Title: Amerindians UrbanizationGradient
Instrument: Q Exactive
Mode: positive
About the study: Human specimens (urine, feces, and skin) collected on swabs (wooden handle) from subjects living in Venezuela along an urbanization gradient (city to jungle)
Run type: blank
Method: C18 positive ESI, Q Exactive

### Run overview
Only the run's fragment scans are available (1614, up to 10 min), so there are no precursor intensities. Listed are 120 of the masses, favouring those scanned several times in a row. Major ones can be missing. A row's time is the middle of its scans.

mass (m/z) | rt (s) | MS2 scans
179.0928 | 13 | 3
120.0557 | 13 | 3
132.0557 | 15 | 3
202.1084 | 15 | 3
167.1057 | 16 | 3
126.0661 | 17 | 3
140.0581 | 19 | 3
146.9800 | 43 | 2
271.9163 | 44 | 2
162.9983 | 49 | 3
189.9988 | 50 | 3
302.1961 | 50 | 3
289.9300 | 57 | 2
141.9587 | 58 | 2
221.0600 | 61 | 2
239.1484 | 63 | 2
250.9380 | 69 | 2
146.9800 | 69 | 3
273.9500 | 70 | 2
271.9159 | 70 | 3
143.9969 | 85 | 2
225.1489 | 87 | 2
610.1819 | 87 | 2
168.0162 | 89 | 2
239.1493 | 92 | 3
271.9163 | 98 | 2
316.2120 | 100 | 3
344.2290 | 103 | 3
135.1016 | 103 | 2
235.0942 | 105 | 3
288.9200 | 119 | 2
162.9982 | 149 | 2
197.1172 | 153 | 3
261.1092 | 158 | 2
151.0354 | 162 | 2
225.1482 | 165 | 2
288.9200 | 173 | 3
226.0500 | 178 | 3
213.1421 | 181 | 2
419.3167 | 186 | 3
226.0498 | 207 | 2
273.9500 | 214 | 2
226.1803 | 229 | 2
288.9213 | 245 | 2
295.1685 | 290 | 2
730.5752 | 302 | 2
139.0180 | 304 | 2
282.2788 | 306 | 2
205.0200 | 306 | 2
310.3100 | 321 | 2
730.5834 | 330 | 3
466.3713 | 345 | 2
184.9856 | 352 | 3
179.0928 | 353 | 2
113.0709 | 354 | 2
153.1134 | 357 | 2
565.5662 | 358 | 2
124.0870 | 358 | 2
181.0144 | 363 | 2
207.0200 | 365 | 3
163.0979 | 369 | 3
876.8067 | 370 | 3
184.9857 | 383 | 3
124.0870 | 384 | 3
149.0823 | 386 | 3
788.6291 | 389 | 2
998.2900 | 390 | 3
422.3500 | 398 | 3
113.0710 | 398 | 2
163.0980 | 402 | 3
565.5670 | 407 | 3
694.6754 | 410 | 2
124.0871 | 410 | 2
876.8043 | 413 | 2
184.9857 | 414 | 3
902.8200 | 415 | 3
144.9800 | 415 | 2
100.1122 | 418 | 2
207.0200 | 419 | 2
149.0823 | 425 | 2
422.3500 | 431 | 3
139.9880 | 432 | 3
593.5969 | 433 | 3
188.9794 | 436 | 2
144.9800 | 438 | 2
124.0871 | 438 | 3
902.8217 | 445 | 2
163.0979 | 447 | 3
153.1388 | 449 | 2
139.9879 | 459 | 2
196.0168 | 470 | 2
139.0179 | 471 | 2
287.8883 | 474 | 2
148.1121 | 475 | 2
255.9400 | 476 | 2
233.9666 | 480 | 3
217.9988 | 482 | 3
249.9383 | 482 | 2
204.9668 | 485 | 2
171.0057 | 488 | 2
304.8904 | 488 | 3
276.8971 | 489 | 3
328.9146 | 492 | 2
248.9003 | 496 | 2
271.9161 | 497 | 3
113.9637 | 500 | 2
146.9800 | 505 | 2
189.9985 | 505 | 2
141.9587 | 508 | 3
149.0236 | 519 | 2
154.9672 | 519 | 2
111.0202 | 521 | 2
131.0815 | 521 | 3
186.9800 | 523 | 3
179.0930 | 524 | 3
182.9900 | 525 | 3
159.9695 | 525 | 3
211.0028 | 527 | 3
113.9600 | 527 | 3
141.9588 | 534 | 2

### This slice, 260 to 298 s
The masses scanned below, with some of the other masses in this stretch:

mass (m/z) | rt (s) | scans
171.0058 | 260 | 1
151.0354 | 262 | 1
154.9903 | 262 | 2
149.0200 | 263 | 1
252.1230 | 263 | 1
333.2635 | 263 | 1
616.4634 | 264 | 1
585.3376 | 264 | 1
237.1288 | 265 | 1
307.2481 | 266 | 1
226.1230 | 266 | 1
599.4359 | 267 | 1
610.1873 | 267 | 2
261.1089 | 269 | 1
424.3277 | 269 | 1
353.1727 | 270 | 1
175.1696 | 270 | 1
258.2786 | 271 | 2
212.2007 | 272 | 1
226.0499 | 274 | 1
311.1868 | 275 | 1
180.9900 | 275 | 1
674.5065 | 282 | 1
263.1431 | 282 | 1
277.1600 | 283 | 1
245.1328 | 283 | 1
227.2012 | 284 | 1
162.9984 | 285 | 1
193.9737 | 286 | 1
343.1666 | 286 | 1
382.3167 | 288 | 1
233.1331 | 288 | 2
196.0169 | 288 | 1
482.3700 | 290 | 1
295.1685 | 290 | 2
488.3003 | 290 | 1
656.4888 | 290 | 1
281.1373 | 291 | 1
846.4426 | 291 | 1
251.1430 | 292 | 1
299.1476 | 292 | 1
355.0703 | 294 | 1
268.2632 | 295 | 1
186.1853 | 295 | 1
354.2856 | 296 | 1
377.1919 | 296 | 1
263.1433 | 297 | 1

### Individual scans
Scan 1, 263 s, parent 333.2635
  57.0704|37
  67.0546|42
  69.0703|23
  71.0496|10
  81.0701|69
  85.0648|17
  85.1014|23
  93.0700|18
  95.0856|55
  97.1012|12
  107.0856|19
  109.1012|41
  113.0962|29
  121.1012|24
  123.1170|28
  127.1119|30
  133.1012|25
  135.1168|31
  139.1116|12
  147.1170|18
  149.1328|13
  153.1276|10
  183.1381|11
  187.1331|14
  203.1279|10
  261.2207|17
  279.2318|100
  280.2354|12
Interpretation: C18H37O5+; most likely C18H36O5 as [M+H]+. No structure assigned. Class: Fatty Acyls.
Possible structures for C18H36O5 [M+H]+ (probability):
- CCCCCC(O)C(O)CC(O)CCCCCCCCC(=O)O (in silico) (0.05)
- 9,10,13-trihydroxystearic acid, CCCCCC(O)CCC(O)C(O)CCCCCCCC(=O)O (0.04)
- 9,12,13-trihydroxyoctadecanoic acid, CCCCCC(O)C(O)CCC(O)CCCCCCCC(=O)O (in silico) (0.03)
- other (0.88)
Peak assignments:
- 279.2318 = C18H31O2+ loss of 3 H2O
- 261.2207 = C18H29O+
- 203.1279 = C10H19O4+
- 187.1331 = C10H19O3+
- 183.1381 = C11H19O2+
- 153.1276 = C10H17O+
- 149.1328 = C11H17+
- 147.1170 = C11H15+
- 139.1116 = C9H15O+
- 135.1168 = C10H15+
- 133.1012 = C10H13+
- 127.1119 = C8H15O+
- 123.1170 = C9H15+
- 121.1012 = C9H13+
- 113.0962 = C7H13O+
- 109.1012 = C8H13+
- 107.0856 = C8H11+
- 97.1012 = C7H13+
- 95.0856 = C7H11+
- 93.0700 = C7H9+
- 85.1014 = C6H13+
- 85.0648 = C5H9O+
- 81.0701 = C6H9+
- 71.0496 = C4H7O+
- 69.0703 = C5H9+
- 67.0546 = C5H7+
- 57.0704 = C4H9+

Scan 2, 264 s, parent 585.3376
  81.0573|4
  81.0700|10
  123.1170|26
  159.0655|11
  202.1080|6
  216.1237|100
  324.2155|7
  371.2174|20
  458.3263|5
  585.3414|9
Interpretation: Best ion formula, uncertain: C29H49N2O10+.
Peak assignments:
- 585.3414 = C29H49N2O10+ precursor
- 458.3263 = C28H44NO4+
- 371.2174 = C18H31N2O6+
- 216.1237 = C10H18NO4+
- 202.1080 = C9H16NO4+
- 159.0655 = C7H11O4+
- 123.1170 = C9H15+
- 81.0700 = C6H9+

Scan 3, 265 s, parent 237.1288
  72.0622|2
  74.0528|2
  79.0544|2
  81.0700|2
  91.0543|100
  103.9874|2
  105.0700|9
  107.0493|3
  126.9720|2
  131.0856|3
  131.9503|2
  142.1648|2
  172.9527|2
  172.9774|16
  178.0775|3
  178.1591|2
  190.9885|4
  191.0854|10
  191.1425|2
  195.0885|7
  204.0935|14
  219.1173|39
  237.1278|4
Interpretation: C17H17O+; most likely C17H16O as [M+H]+. No structure assigned.
Possible structures for C17H16O [M+H]+ (probability):
- OCC1CC2c3ccccc3C1c1ccccc12 (0.34)
- OC1CCC2c3ccccc3C1c1ccccc12 (0.07)
- OC1CC2c3ccccc3C(C1)c1ccccc12 (0.07)
- CC(O)C1c2ccccc2C=Cc2ccccc21 (0.05)
- CC(O)C12CC(c3ccccc31)c1ccccc12 (0.04)
- other (0.43)
Peak assignments:
- 237.1278 = C17H17O+ precursor
- 219.1173 = C17H15+ loss of H2O
- 204.0935 = C16H12+•
- 191.0854 = C15H11+ loss of C2H6O
- 105.0700 = C8H9+
- 91.0543 = C7H7+

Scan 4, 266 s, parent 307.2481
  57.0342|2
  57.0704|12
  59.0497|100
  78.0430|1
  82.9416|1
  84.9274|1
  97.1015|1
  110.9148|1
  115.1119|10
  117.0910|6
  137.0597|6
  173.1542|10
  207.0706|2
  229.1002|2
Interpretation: C16H35O5+; most likely C16H34O5 as [M+H]+. No structure assigned. Class: Organooxygen compounds.
Peak assignments:
- 173.1542 = C10H21O2+
- 117.0910 = C6H13O2+
- 115.1119 = C7H15O+
- 59.0497 = C3H7O+
- 57.0704 = C4H9+

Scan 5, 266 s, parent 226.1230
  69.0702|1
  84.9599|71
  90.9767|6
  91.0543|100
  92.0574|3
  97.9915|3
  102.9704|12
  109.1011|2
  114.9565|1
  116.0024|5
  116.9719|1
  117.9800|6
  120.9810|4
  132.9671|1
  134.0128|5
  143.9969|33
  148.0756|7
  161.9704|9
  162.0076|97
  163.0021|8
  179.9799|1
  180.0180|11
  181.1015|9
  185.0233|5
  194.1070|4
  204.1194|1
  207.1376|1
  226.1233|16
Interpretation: Best ion formula, uncertain: C15H16NO+. Some main peaks are unassigned, so the spectrum may be mixed.

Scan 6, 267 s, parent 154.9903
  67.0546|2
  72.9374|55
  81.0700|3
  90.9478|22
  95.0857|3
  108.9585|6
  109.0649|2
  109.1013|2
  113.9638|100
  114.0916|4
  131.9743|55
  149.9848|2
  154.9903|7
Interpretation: Reads as inorganic or metal-containing ion.

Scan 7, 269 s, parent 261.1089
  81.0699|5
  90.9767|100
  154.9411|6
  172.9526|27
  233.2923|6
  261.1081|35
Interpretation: Reads as inorganic or metal-containing ion.

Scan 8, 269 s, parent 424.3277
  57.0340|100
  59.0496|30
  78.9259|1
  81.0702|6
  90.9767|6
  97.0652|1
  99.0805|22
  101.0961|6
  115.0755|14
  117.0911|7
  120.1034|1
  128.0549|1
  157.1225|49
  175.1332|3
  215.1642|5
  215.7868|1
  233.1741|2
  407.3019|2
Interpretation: Tentatively C=CCOCC(C)OCC(C)OCC(C)OCC(C)OCC(C)OCC(C)O (C21H42O7, [M+NH4]+). Class: Organooxygen compounds.
Possible structures for C21H42O7 [M+NH4]+ (probability):
- C=CCOCC(C)OCC(C)OCC(C)OCC(C)OCC(C)OCC(C)O (0.61)
- C=CCOC(C)COC(C)COC(C)COC(C)COC(C)COC(C)CO (in silico) (0.03)
- other (0.36)
Peak assignments:
- 215.1642 = C12H23O3+
- 157.1225 = C9H17O2+
- 117.0911 = C6H13O2+
- 115.0755 = C6H11O2+
- 101.0961 = C6H13O+
- 99.0805 = C6H11O+
- 81.0702 = C6H9+
- 59.0496 = C3H7O+
- 57.0340 = C3H5O+

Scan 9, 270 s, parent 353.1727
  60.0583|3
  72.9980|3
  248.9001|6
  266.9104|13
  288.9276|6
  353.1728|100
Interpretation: Best ion formula, uncertain: C20H26NaO4+.

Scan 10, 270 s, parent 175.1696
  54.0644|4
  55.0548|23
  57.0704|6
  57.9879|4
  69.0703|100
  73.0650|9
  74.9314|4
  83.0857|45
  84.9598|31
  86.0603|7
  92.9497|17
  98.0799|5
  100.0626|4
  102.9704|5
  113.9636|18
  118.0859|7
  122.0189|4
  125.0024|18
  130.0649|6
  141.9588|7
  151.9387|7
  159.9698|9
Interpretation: C10H23O2+; most likely C10H22O2 as [M+H]+. No structure assigned.
Peak assignments:
- 83.0857 = C6H11+
- 73.0650 = C4H9O+
- 69.0703 = C5H9+
- 57.0704 = C4H9+
- 55.0548 = C4H7+

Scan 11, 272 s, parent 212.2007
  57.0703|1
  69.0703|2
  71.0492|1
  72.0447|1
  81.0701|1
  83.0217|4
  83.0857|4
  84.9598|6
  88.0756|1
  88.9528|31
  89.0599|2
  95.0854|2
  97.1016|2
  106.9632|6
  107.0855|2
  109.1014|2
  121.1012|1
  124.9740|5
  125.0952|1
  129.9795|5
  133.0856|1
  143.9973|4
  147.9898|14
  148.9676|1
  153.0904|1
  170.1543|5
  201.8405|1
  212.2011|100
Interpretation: C13H26NO+; most likely C13H25NO as [M+H]+. No structure assigned.

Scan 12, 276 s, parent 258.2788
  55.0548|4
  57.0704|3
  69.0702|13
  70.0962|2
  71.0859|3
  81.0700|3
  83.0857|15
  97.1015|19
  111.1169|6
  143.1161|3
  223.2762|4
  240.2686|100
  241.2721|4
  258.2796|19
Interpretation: C16H36NO+; most likely C16H35NO as [M+H]+. No structure assigned.
Possible structures for C16H35NO [M+H]+ (probability):
- 1-aminohexadecan-2-ol, CCCCCCCCCCCCCCC(O)CN (0.22)
- CCCCCCCCCCCCC(O)CCCN (in silico) (0.03)
- other (0.75)
Peak assignments:
- 258.2796 = C16H36NO+ precursor
- 240.2686 = C16H34N+ loss of H2O
- 111.1169 = C8H15+
- 97.1015 = C7H13+
- 83.0857 = C6H11+
- 69.0702 = C5H9+
- 55.0548 = C4H7+

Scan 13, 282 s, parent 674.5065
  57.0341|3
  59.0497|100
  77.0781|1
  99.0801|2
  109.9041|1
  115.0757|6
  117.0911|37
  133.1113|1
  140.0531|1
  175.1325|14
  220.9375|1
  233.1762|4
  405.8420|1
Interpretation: PPG (11), CC(O)COC(C)COC(C)COC(C)COC(C)COC(C)COC(C)COC(C)COC(C)COC(C)COC(C)CO; C33H68O12, [M+NH4]+. No standard was run. Class: Organooxygen compounds.
Possible structures for C33H68O12 [M+NH4]+ (probability):
- PPG (11), CC(O)COC(C)COC(C)COC(C)COC(C)COC(C)COC(C)COC(C)COC(C)COC(C)COC(C)CO (0.94)
- other (0.06)
Peak assignments:
- 175.1325 = C9H19O3+
- 117.0911 = C6H13O2+
- 115.0757 = C6H11O2+
- 59.0497 = C3H7O+

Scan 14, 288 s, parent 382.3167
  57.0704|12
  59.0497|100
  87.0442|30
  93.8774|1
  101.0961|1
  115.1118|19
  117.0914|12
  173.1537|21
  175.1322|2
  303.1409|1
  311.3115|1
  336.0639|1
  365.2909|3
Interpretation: C19H44NO6+; most likely C19H40O6 as [M+NH4]+. No structure assigned. Class: Organooxygen compounds.
Possible structures for C19H40O6 [M+NH4]+ (probability):
- 5,8,11,14-tetramethyl-4,7,10,13,16-pentaoxaicosan-2-ol, CCCCOCC(C)OCC(C)OCC(C)OCC(C)OCC(C)O (0.21)
- CCCCOC(C)COC(C)COC(C)COC(C)COC(C)CO (0.10)
- CC(C)COC(C)COC(C)COC(C)COC(C)COC(C)CO (0.06)
- other (0.63)
Peak assignments:
- 173.1537 = C10H21O2+
- 117.0914 = C6H13O2+
- 115.1118 = C7H15O+
- 87.0442 = C4H7O2+
- 59.0497 = C3H7O+
- 57.0704 = C4H9+

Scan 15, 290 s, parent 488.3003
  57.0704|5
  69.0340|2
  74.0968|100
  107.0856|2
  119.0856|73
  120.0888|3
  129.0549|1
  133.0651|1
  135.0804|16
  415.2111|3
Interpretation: Tentative formulas, best first: C28H42NO6+ 0.82. If C28H42NO6+: peaks explained: 135.0804 C9H11O+, 119.0856 C9H11+, 74.0968 C4H12N+, 57.0704 C4H9+. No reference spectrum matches.

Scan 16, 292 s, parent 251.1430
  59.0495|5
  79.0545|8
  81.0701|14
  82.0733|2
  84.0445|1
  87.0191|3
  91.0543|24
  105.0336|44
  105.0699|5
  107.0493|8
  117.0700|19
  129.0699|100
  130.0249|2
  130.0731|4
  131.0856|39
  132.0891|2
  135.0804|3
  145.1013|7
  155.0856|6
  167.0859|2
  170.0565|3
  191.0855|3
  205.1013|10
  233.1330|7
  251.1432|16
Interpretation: Composition C18H19O+; not identified further.
Peak assignments:
- 251.1432 = C18H19O+ precursor
- 233.1330 = C18H17+ loss of H2O
- 205.1013 = C16H13+ loss of C2H6O
- 155.0856 = C12H11+ loss of C6H8O
- 145.1013 = C11H13+
- 131.0856 = C10H11+
- 129.0699 = C10H9+
- 117.0700 = C9H9+
- 107.0493 = C7H7O+
- 105.0699 = C8H9+
- 105.0336 = C7H5O+
- 91.0543 = C7H7+
- 81.0701 = C6H9+
- 79.0545 = C6H7+
- 59.0495 = C3H7O+

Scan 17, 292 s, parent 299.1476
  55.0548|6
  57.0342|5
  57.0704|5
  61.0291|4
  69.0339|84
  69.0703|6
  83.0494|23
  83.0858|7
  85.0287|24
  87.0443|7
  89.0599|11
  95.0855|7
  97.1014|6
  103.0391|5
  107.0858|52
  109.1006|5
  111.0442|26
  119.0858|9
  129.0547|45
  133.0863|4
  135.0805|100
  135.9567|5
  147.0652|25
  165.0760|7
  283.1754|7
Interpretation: C15H23O6+; most likely C15H22O6 as [M+H]+. No structure assigned.
Possible structures for C15H22O6 [M+H]+ (probability):
- Cc1ccc(C2OCC(O)C(C(O)C(O)CO)O2)cc1C (0.14)
- Cc1ccc(C2OC(CO)C(O)C(C(O)CO)O2)cc1C (0.11)
- Cc1ccc(C2OCC(O)C(C(O)C(O)CO)O2)c(C)c1 (0.05)
- other (0.70)
Peak assignments:
- 165.0760 = C6H13O5+
- 147.0652 = C6H11O4+
- 135.0805 = C9H11O+
- 133.0863 = C6H13O3+
- 129.0547 = C6H9O3+
- 119.0858 = C9H11+
- 111.0442 = C6H7O2+
- 109.1006 = C8H13+
- 107.0858 = C8H11+
- 103.0391 = C4H7O3+
- 97.1014 = C7H13+
- 95.0855 = C7H11+
- 89.0599 = C4H9O2+
- 87.0443 = C4H7O2+
- 85.0287 = C4H5O2+
- 83.0858 = C6H11+
- 83.0494 = C5H7O+
- 69.0703 = C5H9+
- 69.0339 = C4H5O+
- 61.0291 = C2H5O2+
- 57.0704 = C4H9+
- 57.0342 = C3H5O+
- 55.0548 = C4H7+

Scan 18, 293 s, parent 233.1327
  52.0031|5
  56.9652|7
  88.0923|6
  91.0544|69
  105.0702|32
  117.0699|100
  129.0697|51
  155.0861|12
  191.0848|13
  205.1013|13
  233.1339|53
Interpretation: Composition C18H17+; not identified further.
Peak assignments:
- 233.1339 = C18H17+ precursor
- 205.1013 = C16H13+ loss of C2H4
- 191.0848 = C15H11+ loss of C3H6
- 155.0861 = C12H11+ loss of C6H6
- 129.0697 = C10H9+
- 117.0699 = C9H9+
- 105.0702 = C8H9+
- 91.0544 = C7H7+

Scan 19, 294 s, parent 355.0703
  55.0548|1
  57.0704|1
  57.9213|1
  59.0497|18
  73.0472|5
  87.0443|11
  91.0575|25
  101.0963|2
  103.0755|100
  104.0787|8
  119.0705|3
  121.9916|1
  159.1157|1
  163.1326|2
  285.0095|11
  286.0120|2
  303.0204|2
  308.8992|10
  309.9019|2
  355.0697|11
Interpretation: Small ions: 103.0755 C5H11O2+, 87.0443 C4H7O2+, 59.0497 C3H7O+. No confident formula. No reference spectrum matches.

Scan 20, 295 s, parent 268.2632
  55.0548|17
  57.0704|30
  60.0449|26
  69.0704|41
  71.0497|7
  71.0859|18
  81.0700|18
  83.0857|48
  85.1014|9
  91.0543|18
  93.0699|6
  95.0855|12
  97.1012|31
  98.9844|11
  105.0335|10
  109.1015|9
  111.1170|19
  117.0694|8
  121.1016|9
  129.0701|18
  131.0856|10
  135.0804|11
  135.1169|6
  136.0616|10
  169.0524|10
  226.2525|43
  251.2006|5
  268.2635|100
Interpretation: Composition C17H34NO+; not identified further.
Peak assignments:
- 268.2635 = C17H34NO+ precursor
- 226.2525 = C15H32N+ loss of C2H2O
- 135.1169 = C10H15+
- 121.1016 = C9H13+
- 111.1170 = C8H15+
- 109.1015 = C8H13+
- 97.1012 = C7H13+
- 95.0855 = C7H11+
- 93.0699 = C7H9+
- 91.0543 = C7H7+
- 85.1014 = C6H13+
- 83.0857 = C6H11+
- 81.0700 = C6H9+
- 71.0859 = C5H11+
- 71.0497 = C4H7O+
- 69.0704 = C5H9+
- 60.0449 = C2H6NO+
- 57.0704 = C4H9+
- 55.0548 = C4H7+

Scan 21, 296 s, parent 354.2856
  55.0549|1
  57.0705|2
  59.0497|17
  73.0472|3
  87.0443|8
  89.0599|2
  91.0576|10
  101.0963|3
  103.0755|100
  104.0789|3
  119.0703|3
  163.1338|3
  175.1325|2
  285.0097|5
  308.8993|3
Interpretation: C17H40NO6+; most likely C17H36O6 as [M+NH4]+. No structure assigned. Class: Organooxygen compounds.
Possible structures for C17H36O6 [M+NH4]+ (probability):
- CCCCOCCOCCOCOCCOCCOCCCC (0.42)
- other (0.58)
Peak assignments:
- 103.0755 = C5H11O2+
- 87.0443 = C4H7O2+
- 59.0497 = C3H7O+

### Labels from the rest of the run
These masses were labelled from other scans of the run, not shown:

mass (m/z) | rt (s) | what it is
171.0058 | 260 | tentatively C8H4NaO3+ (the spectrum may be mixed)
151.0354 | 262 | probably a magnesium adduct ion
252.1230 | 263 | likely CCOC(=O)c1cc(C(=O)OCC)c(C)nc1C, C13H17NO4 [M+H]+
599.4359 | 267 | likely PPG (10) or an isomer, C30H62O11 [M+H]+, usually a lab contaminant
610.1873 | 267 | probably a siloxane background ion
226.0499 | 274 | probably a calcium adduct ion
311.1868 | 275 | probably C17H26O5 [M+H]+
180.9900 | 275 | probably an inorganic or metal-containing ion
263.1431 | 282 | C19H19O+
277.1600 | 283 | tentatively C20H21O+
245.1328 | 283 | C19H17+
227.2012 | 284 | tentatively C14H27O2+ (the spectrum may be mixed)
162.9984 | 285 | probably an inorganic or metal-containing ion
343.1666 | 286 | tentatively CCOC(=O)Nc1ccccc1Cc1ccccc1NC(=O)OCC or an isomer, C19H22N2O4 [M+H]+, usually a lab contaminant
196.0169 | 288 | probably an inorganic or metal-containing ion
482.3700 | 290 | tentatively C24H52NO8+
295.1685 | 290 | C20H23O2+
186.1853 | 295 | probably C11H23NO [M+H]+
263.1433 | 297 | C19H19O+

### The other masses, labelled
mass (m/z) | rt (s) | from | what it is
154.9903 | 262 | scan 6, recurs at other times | probably an inorganic or metal-containing ion (perhaps background, or a peak's tail)
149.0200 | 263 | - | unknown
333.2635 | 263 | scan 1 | probably C18H36O5 [M+H]+
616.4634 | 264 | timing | probably [M+NH4]+ of the molecule that gives 599.4359 (likely PPG (10) or an isomer), usually a lab contaminant
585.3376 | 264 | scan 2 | tentatively C29H49N2O10+
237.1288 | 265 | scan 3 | probably C17H16O [M+H]+
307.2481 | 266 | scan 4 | probably C16H34O5 [M+H]+
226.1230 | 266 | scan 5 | tentatively C15H16NO+ (the spectrum may be mixed)
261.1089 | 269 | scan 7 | probably an inorganic or metal-containing ion
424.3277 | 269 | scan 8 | tentatively C=CCOCC(C)OCC(C)OCC(C)OCC(C)OCC(C)OCC(C)O, C21H42O7 [M+NH4]+, usually a lab contaminant
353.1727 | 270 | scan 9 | tentatively C20H26NaO4+
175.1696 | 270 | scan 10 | probably C10H22O2 [M+H]+
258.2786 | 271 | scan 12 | probably C16H35NO [M+H]+
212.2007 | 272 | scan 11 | probably C13H25NO [M+H]+
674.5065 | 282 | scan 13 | PPG (11), C33H68O12 [M+NH4]+, usually a lab contaminant
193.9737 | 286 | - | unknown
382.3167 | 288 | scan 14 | probably C19H40O6 [M+NH4]+
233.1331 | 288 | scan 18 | C18H17+
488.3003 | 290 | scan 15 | unknown
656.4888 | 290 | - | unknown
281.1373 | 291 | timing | probably [M+H-H2O]+ of the molecule that gives 299.1476 (C15H22O6)
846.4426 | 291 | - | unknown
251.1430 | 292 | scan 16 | C18H19O+
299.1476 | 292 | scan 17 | probably C15H22O6 [M+H]+
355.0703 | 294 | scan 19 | unknown
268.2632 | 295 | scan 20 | C17H34NO+
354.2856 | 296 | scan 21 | probably C17H36O6 [M+NH4]+
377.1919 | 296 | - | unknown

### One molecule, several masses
- At 267 s, 2 masses probably come from one molecule, likely PPG (10) or an isomer (C30H62O11), usually a lab contaminant: 599.4359 [M+H]+ and 616.4634 [M+NH4]+.
- At 292 s, 2 masses probably come from one molecule, C15H22O6: 299.1476 [M+H]+ and 281.1373 [M+H-H2O]+.